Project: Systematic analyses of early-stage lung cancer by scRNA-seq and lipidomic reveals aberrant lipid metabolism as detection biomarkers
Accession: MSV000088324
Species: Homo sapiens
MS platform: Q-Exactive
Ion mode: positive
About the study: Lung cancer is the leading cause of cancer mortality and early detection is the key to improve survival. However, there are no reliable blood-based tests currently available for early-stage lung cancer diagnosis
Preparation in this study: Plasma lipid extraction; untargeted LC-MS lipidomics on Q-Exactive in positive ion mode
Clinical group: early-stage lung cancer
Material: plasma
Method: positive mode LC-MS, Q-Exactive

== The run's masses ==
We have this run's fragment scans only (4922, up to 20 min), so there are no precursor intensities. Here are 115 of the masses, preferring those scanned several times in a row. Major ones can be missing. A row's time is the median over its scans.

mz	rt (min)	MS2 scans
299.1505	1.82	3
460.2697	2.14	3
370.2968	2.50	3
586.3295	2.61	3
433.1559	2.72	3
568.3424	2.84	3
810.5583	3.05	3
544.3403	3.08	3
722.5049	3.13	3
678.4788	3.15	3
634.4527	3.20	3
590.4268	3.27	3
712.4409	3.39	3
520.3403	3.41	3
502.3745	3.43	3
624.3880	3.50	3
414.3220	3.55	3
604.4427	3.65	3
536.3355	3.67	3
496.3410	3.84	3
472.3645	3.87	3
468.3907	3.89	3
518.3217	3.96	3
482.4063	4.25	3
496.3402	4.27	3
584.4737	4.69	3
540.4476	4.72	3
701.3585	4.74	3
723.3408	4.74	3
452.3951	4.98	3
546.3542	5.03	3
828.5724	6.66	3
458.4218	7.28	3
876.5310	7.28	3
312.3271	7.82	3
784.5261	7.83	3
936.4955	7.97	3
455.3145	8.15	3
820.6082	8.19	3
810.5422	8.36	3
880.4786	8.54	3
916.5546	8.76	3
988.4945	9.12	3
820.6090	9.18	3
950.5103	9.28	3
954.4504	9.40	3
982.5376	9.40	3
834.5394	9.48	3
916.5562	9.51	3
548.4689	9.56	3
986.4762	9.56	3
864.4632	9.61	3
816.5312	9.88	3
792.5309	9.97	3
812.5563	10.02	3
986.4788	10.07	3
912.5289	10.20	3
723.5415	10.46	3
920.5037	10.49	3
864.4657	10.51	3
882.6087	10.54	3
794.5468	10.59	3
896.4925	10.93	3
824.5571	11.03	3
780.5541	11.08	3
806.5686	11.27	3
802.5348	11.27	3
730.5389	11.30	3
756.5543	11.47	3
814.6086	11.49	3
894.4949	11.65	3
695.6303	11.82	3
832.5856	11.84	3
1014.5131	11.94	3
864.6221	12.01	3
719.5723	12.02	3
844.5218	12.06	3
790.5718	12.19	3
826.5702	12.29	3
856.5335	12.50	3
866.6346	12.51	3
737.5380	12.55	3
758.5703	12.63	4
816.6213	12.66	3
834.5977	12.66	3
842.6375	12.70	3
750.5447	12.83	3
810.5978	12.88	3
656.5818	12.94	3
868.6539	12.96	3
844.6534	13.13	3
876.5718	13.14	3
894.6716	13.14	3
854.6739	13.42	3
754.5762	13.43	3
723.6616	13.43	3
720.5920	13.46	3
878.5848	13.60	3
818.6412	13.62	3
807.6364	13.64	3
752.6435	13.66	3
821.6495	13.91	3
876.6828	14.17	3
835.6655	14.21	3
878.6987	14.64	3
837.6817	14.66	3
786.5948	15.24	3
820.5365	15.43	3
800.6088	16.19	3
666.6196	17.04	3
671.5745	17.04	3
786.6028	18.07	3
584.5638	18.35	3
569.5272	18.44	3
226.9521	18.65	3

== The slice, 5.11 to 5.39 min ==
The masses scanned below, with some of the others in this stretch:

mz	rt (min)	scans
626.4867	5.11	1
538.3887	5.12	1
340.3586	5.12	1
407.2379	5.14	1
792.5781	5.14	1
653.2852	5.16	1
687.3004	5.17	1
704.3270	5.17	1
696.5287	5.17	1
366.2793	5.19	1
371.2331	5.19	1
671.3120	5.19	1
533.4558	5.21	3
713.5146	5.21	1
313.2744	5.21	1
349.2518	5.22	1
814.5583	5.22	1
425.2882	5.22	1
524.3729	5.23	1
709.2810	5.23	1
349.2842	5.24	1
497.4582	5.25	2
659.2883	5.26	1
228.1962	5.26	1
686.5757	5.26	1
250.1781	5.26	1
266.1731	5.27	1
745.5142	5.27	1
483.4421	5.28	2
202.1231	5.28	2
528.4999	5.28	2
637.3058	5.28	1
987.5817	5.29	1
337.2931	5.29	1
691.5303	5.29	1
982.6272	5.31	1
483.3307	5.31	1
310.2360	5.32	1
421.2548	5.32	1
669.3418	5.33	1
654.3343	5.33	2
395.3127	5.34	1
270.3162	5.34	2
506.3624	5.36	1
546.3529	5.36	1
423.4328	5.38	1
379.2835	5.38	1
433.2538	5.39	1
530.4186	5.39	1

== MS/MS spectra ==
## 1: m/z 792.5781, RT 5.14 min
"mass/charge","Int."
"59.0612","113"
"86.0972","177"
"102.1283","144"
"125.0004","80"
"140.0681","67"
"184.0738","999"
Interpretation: Lipid PC 34:1;O2 (C42H82NO10P, [M+H]+); chains and positions are not fixed.
Peak formulas, by exact mass:
- m/z 184.0738 C5H15NO4P+
- m/z 125.0004 C2H6O4P+
- m/z 102.1283 C6H16N+
- m/z 86.0972 C5H12N+

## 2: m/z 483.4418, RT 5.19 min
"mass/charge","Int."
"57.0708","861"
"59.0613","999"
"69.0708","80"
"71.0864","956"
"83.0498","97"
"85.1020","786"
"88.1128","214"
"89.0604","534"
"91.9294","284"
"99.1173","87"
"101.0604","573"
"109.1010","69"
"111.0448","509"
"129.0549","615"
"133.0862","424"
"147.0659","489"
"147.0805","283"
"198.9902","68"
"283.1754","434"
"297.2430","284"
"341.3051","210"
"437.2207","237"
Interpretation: Likely formula C30H58O4 ([M+H]+, ion C30H59O4+).
Ranked candidates for C30H58O4 [M+H]+:
- 0.09 bis(10-methylundecyl) hexanedioate, CC(C)CCCCCCCCCOC(=O)CCCCC(=O)OCCCCCCCCCC(C)C
- 0.08 didodecyl hexanedioate, CCCCCCCCCCCCOC(=O)CCCCC(=O)OCCCCCCCCCCCC
- 0.04 bis(2-ethyldecyl) hexanedioate, CCCCCCCCC(CC)COC(=O)CCCCC(=O)OCC(CC)CCCCCCCC
- 0.03 bis(2-butyloctyl) hexanedioate, CCCCCCC(CCCC)COC(=O)CCCCC(=O)OCC(CCCC)CCCCCC
- 0.76 not listed
Peak formulas, by exact mass:
- m/z 341.3051 C21H41O3+ (loss of C9H18O)
- m/z 297.2430 C18H33O3+ (loss of C12H26O)
- m/z 147.0805 C10H11O+
- m/z 147.0659 C6H11O4+
- m/z 129.0549 C6H9O3+
- m/z 111.0448 C6H7O2+
- m/z 109.1010 C8H13+
- m/z 101.0604 C5H9O2+
- m/z 99.1173 C7H15+
- m/z 85.1020 C6H13+
- m/z 83.0498 C5H7O+
- m/z 71.0864 C5H11+
- m/z 69.0708 C5H9+
- m/z 57.0708 C4H9+

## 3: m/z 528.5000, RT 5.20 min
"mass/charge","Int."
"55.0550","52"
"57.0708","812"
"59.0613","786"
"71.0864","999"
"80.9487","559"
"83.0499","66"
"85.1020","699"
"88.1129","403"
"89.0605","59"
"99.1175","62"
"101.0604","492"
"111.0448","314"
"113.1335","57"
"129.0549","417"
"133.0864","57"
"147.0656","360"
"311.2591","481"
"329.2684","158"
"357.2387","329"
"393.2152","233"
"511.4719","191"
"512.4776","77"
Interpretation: Composition C32H66NO4+; not identified further.
Peak formulas, by exact mass:
- m/z 511.4719 C32H63O4+ (loss of NH3)
- m/z 329.2684 C19H37O4+ (loss of C13H29N)
- m/z 147.0656 C6H11O4+
- m/z 129.0549 C6H9O3+
- m/z 113.1335 C8H17+
- m/z 111.0448 C6H7O2+
- m/z 101.0604 C5H9O2+
- m/z 99.1175 C7H15+
- m/z 85.1020 C6H13+
- m/z 83.0499 C5H7O+
- m/z 71.0864 C5H11+
- m/z 57.0708 C4H9+
- m/z 55.0550 C4H7+

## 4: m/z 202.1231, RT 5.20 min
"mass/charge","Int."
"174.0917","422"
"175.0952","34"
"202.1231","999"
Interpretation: Likely formula C13H15NO ([M+H]+, ion C13H16NO+). Class: Quinolines and derivatives.
Ranked candidates for C13H15NO [M+H]+:
- 0.31 6-ethoxy-2,4-dimethylquinoline, CCOc1ccc2nc(C)cc(C)c2c1
- 0.03 6-ethoxy-2,3-dimethylquinoline, CCOc1ccc2nc(C)c(C)cc2c1
- 0.66 not listed
Peak formulas, by exact mass:
- m/z 202.1231 C13H16NO+ (precursor)
- m/z 174.0917 C11H12NO+ (loss of C2H4)

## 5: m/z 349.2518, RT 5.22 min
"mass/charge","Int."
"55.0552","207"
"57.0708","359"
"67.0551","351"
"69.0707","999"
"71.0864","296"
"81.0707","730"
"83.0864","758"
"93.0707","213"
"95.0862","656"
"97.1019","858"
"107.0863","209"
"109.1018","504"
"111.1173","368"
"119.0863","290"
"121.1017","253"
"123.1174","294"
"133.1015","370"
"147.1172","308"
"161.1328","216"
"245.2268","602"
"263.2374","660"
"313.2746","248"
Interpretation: Likely formula C19H37ClO3 ([M+H]+, ion C19H38ClO3+). Another ion of the same compound would help confirm this.
Peak formulas, by exact mass:
- m/z 313.2746 C19H37O3+ (loss of HCl)
- m/z 263.2374 C18H31O+
- m/z 245.2268 C18H29+
- m/z 161.1328 C12H17+
- m/z 147.1172 C11H15+
- m/z 133.1015 C10H13+
- m/z 123.1174 C9H15+
- m/z 121.1017 C9H13+
- m/z 119.0863 C9H11+
- m/z 111.1173 C8H15+
- m/z 109.1018 C8H13+
- m/z 107.0863 C8H11+
- m/z 97.1019 C7H13+
- m/z 95.0862 C7H11+
- m/z 93.0707 C7H9+
- m/z 83.0864 C6H11+
- m/z 81.0707 C6H9+
- m/z 71.0864 C5H11+
- m/z 69.0707 C5H9+
- m/z 67.0551 C5H7+
- m/z 57.0708 C4H9+
- m/z 55.0552 C4H7+

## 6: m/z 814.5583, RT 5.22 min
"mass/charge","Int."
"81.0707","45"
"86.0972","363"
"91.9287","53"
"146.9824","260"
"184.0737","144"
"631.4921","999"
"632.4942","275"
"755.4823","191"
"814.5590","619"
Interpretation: Elutes with scan 1, and the two masses fit one molecule, C42H82NO10P, as [M+H]+ there and [M+Na]+ here. Probably PC 34:1;O2, C42H82NO10P, as [M+Na]+.
Peak formulas, by exact mass:
- m/z 814.5590 C42H82NNaO10P+ (precursor)
- m/z 755.4823 C39H73NaO10P+ (loss of C3H9N)
- m/z 146.9824 C2H5NaO4P+
- m/z 86.0972 C5H12N+
- m/z 81.0707 C6H9+

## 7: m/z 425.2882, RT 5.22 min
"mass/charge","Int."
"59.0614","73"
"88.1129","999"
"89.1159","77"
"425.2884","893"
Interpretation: Fragments with one fitting formula: 88.1129 C5H14N+, 59.0614 C2H7N2+. Formula: undetermined. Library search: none.

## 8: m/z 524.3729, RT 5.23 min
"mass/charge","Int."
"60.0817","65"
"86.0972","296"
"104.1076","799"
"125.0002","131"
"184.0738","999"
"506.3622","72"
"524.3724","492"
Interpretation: [M+H]+ of LPC 18:0, C26H54NO7P (rule-based lipid annotation). Branching and the place of the chain on the backbone are not determined.
Peak formulas, by exact mass:
- m/z 524.3724 C26H55NO7P+ (precursor)
- m/z 506.3622 C26H53NO6P+ (loss of H2O)
- m/z 184.0738 C5H15NO4P+
- m/z 125.0002 C2H6O4P+
- m/z 104.1076 C5H14NO+
- m/z 86.0972 C5H12N+
- m/z 60.0817 C3H10N+

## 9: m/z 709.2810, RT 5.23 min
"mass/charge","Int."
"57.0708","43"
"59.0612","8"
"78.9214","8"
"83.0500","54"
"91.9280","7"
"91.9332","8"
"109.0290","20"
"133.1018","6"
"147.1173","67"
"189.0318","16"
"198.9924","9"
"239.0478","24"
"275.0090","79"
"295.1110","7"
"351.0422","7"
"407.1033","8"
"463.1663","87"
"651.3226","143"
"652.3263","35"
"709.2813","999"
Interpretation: Fragments with one fitting formula: 59.0612 C2H7N2+, 57.0708 C4H9+. Formula: undetermined. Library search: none.

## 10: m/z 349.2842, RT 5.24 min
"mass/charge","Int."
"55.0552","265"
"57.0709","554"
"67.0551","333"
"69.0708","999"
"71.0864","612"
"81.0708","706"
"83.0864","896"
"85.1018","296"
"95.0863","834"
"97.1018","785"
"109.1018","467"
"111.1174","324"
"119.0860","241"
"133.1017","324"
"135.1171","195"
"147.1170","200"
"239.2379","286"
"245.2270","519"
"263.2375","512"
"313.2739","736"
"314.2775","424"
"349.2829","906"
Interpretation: Likely formula C19H38N2O2 ([M+Na]+, ion C19H38N2NaO2+). Another ion of the same compound would help confirm this.
Peak formulas, by exact mass:
- m/z 349.2829 C19H38N2NaO2+ (precursor)
- m/z 239.2379 C16H31O+ (loss of C3H7N2NaO)
- m/z 147.1170 C11H15+
- m/z 135.1171 C10H15+
- m/z 133.1017 C10H13+
- m/z 119.0860 C9H11+
- m/z 111.1174 C8H15+
- m/z 109.1018 C8H13+
- m/z 97.1018 C7H13+
- m/z 95.0863 C7H11+
- m/z 85.1018 C6H13+
- m/z 83.0864 C6H11+
- m/z 81.0708 C6H9+
- m/z 71.0864 C5H11+
- m/z 69.0708 C5H9+
- m/z 67.0551 C5H7+
- m/z 57.0709 C4H9+
- m/z 55.0552 C4H7+

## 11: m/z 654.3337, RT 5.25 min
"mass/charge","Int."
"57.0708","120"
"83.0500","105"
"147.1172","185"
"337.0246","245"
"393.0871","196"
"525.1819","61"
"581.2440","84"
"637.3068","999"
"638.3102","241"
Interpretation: [M+NH4]+ of C33H50O8P2; best candidate, uncertain: CC(C)(C)c1ccc(OP2(=O)OCC3(CO2)COP(=O)(Oc2ccc(C(C)(C)C)cc2C(C)(C)C)OC3)c(C(C)(C)C)c1.
Ranked candidates for C33H50O8P2 [M+NH4]+:
- 0.63 CC(C)(C)c1ccc(OP2(=O)OCC3(CO2)COP(=O)(Oc2ccc(C(C)(C)C)cc2C(C)(C)C)OC3)c(C(C)(C)C)c1
- 0.37 not listed
Peak formulas, by exact mass:
- m/z 637.3068 C33H51O8P2+ (loss of NH3)
- m/z 581.2440 C29H43O8P2+ (loss of C4H11N)
- m/z 525.1819 C25H35O8P2+ (loss of C8H19N)
- m/z 393.0871 C15H23O8P2+
- m/z 147.1172 C11H15+
- m/z 83.0500 C5H7O+
- m/z 57.0708 C4H9+

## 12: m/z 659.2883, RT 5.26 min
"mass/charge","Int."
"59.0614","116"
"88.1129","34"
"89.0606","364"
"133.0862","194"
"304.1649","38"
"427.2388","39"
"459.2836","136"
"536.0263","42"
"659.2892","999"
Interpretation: Comes out with scan 11, and the two masses fit one molecule, C33H50O8P2, as [M+NH4]+ there and [M+Na]+ here. [M+Na]+ of C33H50O8P2; best candidate, uncertain: CC(C)(C)c1ccc(OP2(=O)OCC3(CO2)COP(=O)(Oc2ccc(C(C)(C)C)cc2C(C)(C)C)OC3)c(C(C)(C)C)c1. Another ion of the same compound would help confirm this.

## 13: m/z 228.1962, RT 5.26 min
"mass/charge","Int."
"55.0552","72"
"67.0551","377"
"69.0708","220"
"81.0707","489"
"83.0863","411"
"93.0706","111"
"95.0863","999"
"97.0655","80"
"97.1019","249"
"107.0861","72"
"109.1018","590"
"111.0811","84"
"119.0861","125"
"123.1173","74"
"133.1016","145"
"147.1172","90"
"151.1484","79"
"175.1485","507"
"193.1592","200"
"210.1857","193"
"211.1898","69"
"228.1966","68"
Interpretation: Composition C13H26NO2+; not identified further. Class: Fatty Acyls.
Peak formulas, by exact mass:
- m/z 228.1966 C13H26NO2+ (precursor)
- m/z 210.1857 C13H24NO+ (loss of H2O)
- m/z 193.1592 C13H21O+ (loss of H2O + NH3)
- m/z 175.1485 C13H19+ (loss of 2 H2O + NH3)
- m/z 151.1484 C11H19+ (loss of C2H7NO2)
- m/z 147.1172 C11H15+
- m/z 133.1016 C10H13+
- m/z 123.1173 C9H15+ (loss of C4H11NO2)
- m/z 119.0861 C9H11+
- m/z 111.0811 C7H11O+ (loss of C6H15NO)
- m/z 109.1018 C8H13+ (loss of C5H13NO2)
- m/z 107.0861 C8H11+
- m/z 97.1019 C7H13+ (loss of C6H13NO2)
- m/z 97.0655 C6H9O+ (loss of C7H17NO)
- m/z 95.0863 C7H11+ (loss of C6H15NO2)
- m/z 93.0706 C7H9+
- m/z 83.0863 C6H11+ (loss of C7H15NO2)
- m/z 81.0707 C6H9+ (loss of C7H17NO2)
- m/z 69.0708 C5H9+ (loss of C8H17NO2)
- m/z 67.0551 C5H7+ (loss of C8H19NO2)
- m/z 55.0552 C4H7+ (loss of C9H19NO2)

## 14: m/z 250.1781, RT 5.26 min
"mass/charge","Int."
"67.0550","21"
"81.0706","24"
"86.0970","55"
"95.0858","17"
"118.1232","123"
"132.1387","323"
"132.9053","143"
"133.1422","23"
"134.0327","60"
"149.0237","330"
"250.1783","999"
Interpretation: Composition C13H25NNaO2+; not identified further. Another ion of the same compound would help confirm this.

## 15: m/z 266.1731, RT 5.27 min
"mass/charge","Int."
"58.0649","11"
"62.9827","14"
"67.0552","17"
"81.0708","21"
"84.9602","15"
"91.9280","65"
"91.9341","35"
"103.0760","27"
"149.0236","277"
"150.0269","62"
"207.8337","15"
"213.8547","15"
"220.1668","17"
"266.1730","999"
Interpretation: Composition C13H25NNaO3+; not identified further. Another ion of the same compound would help confirm this.

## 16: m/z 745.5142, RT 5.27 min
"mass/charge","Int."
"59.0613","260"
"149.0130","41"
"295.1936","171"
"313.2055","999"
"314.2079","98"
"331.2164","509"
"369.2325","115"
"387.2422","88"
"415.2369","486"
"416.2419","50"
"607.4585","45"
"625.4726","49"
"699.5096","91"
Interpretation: Fragments with one fitting formula: 59.0613 C2H7N2+. Ranked ion formulas (unconfirmed): C46H69N2O6+ 0.08. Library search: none.

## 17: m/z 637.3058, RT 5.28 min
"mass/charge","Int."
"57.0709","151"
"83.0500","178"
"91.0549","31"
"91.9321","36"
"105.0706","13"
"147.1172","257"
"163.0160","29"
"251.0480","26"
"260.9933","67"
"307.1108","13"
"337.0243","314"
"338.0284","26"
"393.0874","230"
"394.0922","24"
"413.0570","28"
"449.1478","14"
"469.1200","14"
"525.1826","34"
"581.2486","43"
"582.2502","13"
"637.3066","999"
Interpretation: Appears at about the same time as scan 11, and the two masses fit one molecule, C33H50O8P2, as [M+NH4]+ there and [M+H]+ here. From this scan alone: Ion formula probably C23H46N6NaO13+. A better scan would help confirm this.
Peak formulas, by exact mass:
- m/z 637.3066 C23H46N6NaO13+ (precursor)
- m/z 525.1826 C15H30N6NaO13+ (loss of C8H16)
- m/z 469.1200 C11H22N6NaO13+ (loss of C12H24)
- m/z 147.1172 C11H15+
- m/z 105.0706 C8H9+
- m/z 91.0549 C7H7+
- m/z 83.0500 C5H7O+
- m/z 57.0709 C4H9+

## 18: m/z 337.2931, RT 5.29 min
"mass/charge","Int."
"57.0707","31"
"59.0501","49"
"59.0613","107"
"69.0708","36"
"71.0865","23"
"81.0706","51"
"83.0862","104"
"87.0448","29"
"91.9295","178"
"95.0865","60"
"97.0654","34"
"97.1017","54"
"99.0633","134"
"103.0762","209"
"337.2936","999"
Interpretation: Fragments with one fitting formula: 97.1017 C7H13+, 95.0865 C7H11+, 87.0448 C4H7O2+, 83.0862 C6H11+, 81.0706 C6H9+, 71.0865 C5H11+, 69.0708 C5H9+, 59.0613 C2H7N2+, 59.0501 C3H7O+, 57.0707 C4H9+. Formula: undetermined. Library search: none.

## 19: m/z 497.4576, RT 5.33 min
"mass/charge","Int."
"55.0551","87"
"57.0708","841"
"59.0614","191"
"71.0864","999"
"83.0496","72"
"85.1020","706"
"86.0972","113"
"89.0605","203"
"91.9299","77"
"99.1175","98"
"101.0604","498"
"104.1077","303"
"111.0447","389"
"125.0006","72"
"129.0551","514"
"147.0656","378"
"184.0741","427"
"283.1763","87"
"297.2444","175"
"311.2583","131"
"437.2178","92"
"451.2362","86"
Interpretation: Fragments with one fitting formula: 104.1077 C5H14NO+, 99.1175 C7H15+, 89.0605 C4H9O2+, 86.0972 C5H12N+, 85.1020 C6H13+, 71.0864 C5H11+, 59.0614 C2H7N2+, 57.0708 C4H9+, 55.0551 C4H7+. Commonly read as 104.1077 (choline), 89.0605 (polyethylene glycol unit), though other structures fit. Formula: undetermined. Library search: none.

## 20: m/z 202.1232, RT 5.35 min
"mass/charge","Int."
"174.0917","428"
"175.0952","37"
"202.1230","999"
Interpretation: [M+H]+ of C13H15NO; best candidate, uncertain: 6-ethoxy-2,4-dimethylquinoline, CCOc1ccc2nc(C)cc(C)c2c1.
Ranked candidates for C13H15NO [M+H]+:
- 0.66 6-ethoxy-2,4-dimethylquinoline, CCOc1ccc2nc(C)cc(C)c2c1
- 0.34 not listed
Peak formulas, by exact mass:
- m/z 202.1230 C13H16NO+ (precursor)
- m/z 174.0917 C11H12NO+ (loss of C2H4)

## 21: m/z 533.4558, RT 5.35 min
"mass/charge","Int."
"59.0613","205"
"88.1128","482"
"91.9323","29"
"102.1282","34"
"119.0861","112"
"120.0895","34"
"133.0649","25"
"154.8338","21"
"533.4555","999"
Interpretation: Composition C32H62NaO4+; not identified further. Another ion of the same compound would help confirm this.

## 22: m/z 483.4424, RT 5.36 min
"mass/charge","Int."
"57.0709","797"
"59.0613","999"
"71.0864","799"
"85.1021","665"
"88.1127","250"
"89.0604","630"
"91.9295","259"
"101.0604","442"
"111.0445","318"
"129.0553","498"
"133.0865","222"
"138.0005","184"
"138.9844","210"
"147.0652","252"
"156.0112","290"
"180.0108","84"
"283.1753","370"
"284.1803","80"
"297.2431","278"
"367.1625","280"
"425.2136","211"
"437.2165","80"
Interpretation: Likely formula C30H58O4 ([M+H]+, ion C30H59O4+). Class: Fatty Acyls.
Ranked candidates for C30H58O4 [M+H]+:
- 0.07 bis(10-methylundecyl) hexanedioate, CC(C)CCCCCCCCCOC(=O)CCCCC(=O)OCCCCCCCCCC(C)C
- 0.04 didodecyl hexanedioate, CCCCCCCCCCCCOC(=O)CCCCC(=O)OCCCCCCCCCCCC
- 0.89 not listed
Peak formulas, by exact mass:
- m/z 297.2431 C18H33O3+ (loss of C12H26O)
- m/z 147.0652 C6H11O4+
- m/z 129.0553 C6H9O3+
- m/z 111.0445 C6H7O2+
- m/z 101.0604 C5H9O2+
- m/z 85.1021 C6H13+
- m/z 71.0864 C5H11+
- m/z 57.0709 C4H9+

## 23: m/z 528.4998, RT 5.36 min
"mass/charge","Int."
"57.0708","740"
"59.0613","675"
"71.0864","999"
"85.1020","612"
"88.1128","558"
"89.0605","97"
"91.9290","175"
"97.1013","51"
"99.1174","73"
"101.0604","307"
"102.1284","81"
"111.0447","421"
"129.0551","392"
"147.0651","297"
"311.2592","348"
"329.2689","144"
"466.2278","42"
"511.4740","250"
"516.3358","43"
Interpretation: Composition C32H66NO4+; not identified further.
Peak formulas, by exact mass:
- m/z 511.4740 C32H63O4+ (loss of NH3)
- m/z 329.2689 C19H37O4+ (loss of C13H29N)
- m/z 147.0651 C6H11O4+
- m/z 129.0551 C6H9O3+
- m/z 111.0447 C6H7O2+
- m/z 101.0604 C5H9O2+
- m/z 99.1174 C7H15+
- m/z 97.1013 C7H13+
- m/z 85.1020 C6H13+
- m/z 71.0864 C5H11+
- m/z 57.0708 C4H9+

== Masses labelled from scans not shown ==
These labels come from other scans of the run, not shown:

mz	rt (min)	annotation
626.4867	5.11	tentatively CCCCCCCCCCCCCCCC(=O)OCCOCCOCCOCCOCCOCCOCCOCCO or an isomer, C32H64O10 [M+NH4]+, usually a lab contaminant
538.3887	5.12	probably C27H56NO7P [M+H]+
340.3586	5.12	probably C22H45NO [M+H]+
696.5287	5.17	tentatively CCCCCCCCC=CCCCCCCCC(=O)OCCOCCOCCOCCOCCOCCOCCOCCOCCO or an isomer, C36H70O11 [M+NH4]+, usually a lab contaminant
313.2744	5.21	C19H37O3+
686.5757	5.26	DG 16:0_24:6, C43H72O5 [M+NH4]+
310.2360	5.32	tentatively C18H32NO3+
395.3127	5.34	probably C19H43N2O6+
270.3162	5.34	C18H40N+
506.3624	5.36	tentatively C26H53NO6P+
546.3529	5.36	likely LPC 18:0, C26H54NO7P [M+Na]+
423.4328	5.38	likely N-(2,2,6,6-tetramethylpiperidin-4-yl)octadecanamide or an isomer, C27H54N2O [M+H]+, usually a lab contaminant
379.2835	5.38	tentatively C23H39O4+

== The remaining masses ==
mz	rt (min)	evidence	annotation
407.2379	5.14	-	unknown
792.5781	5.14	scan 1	PC 34:1;O2, C42H82NO10P [M+H]+
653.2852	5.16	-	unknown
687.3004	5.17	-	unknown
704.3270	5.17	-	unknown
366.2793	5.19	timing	probably [M+NH4]+ of the molecule that gives 349.2518 (C19H37ClO3)
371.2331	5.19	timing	probably [M+Na]+ of the molecule that gives 349.2518 (C19H37ClO3)
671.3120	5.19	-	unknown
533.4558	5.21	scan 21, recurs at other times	probably C32H62NaO4+ (perhaps background, or a peak's tail)
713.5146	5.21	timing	probably [M+2Na-H]+ of the molecule that gives 686.5757 (DG 16:0_24:6)
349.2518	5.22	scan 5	probably C19H37ClO3 [M+H]+
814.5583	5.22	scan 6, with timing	probably [M+Na]+ of the molecule that gives 792.5781 (PC 34:1;O2)
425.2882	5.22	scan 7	unknown
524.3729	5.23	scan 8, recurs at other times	LPC 18:0, C26H54NO7P [M+H]+ (perhaps background, or a peak's tail)
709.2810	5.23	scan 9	unknown
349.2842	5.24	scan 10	probably C19H38N2O2 [M+Na]+
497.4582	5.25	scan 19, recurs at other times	unknown (perhaps background, or a peak's tail)
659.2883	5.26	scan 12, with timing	probably [M+Na]+ of the molecule that gives 654.3343 (C33H50O8P2), usually a lab contaminant
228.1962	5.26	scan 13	C13H26NO2+
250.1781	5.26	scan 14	probably C13H25NNaO2+
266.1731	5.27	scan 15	probably C13H25NNaO3+
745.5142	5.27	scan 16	unknown
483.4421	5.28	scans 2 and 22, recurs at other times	probably C30H58O4 [M+H]+ (perhaps background, or a peak's tail)
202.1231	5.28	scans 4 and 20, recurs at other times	tentatively 6-ethoxy-2,4-dimethylquinoline, C13H15NO [M+H]+ (perhaps background, or a peak's tail)
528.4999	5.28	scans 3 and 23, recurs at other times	C32H66NO4+ (perhaps background, or a peak's tail)
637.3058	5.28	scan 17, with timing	tentatively C23H46N6NaO13+, though it may just be [M+H]+ of the molecule that gives 654.3343 (C33H50O8P2), usually a lab contaminant
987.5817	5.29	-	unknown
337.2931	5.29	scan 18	unknown
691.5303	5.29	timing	probably [M+Na]+ of the molecule that gives 686.5757 (DG 16:0_24:6)
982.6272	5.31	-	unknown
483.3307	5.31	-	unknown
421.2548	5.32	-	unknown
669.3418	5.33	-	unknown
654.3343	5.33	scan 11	tentatively CC(C)(C)c1ccc(OP2(=O)OCC3(CO2)COP(=O)(Oc2ccc(C(C)(C)C)cc2C(C)(C)C)OC3)c(C(C)(C)C)c1, C33H50O8P2 [M+NH4]+, usually a lab contaminant
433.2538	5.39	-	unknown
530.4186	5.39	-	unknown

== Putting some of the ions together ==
- At 5.14 min, 2 masses probably come from one molecule, PC 34:1;O2 (C42H82NO10P): 792.5781 [M+H]+ and 814.5583 [M+Na]+.
- At 5.22 min, 3 masses probably come from one molecule, C19H37ClO3: 349.2518 [M+H]+, 371.2331 [M+Na]+ and 366.2793 [M+NH4]+.
- At 5.26 min, 3 masses probably come from one molecule, DG 16:0_24:6 (C43H72O5): 686.5757 [M+NH4]+, 691.5303 [M+Na]+ and 713.5146 [M+2Na-H]+.
- At 5.33 min, 2 masses probably come from one molecule, tentatively CC(C)(C)c1ccc(OP2(=O)OCC3(CO2)COP(=O)(Oc2ccc(C(C)(C)C)cc2C(C)(C)C)OC3)c(C(C)(C)C)c1 (C33H50O8P2), usually a lab contaminant: 654.3343 [M+NH4]+ and 659.2883 [M+Na]+.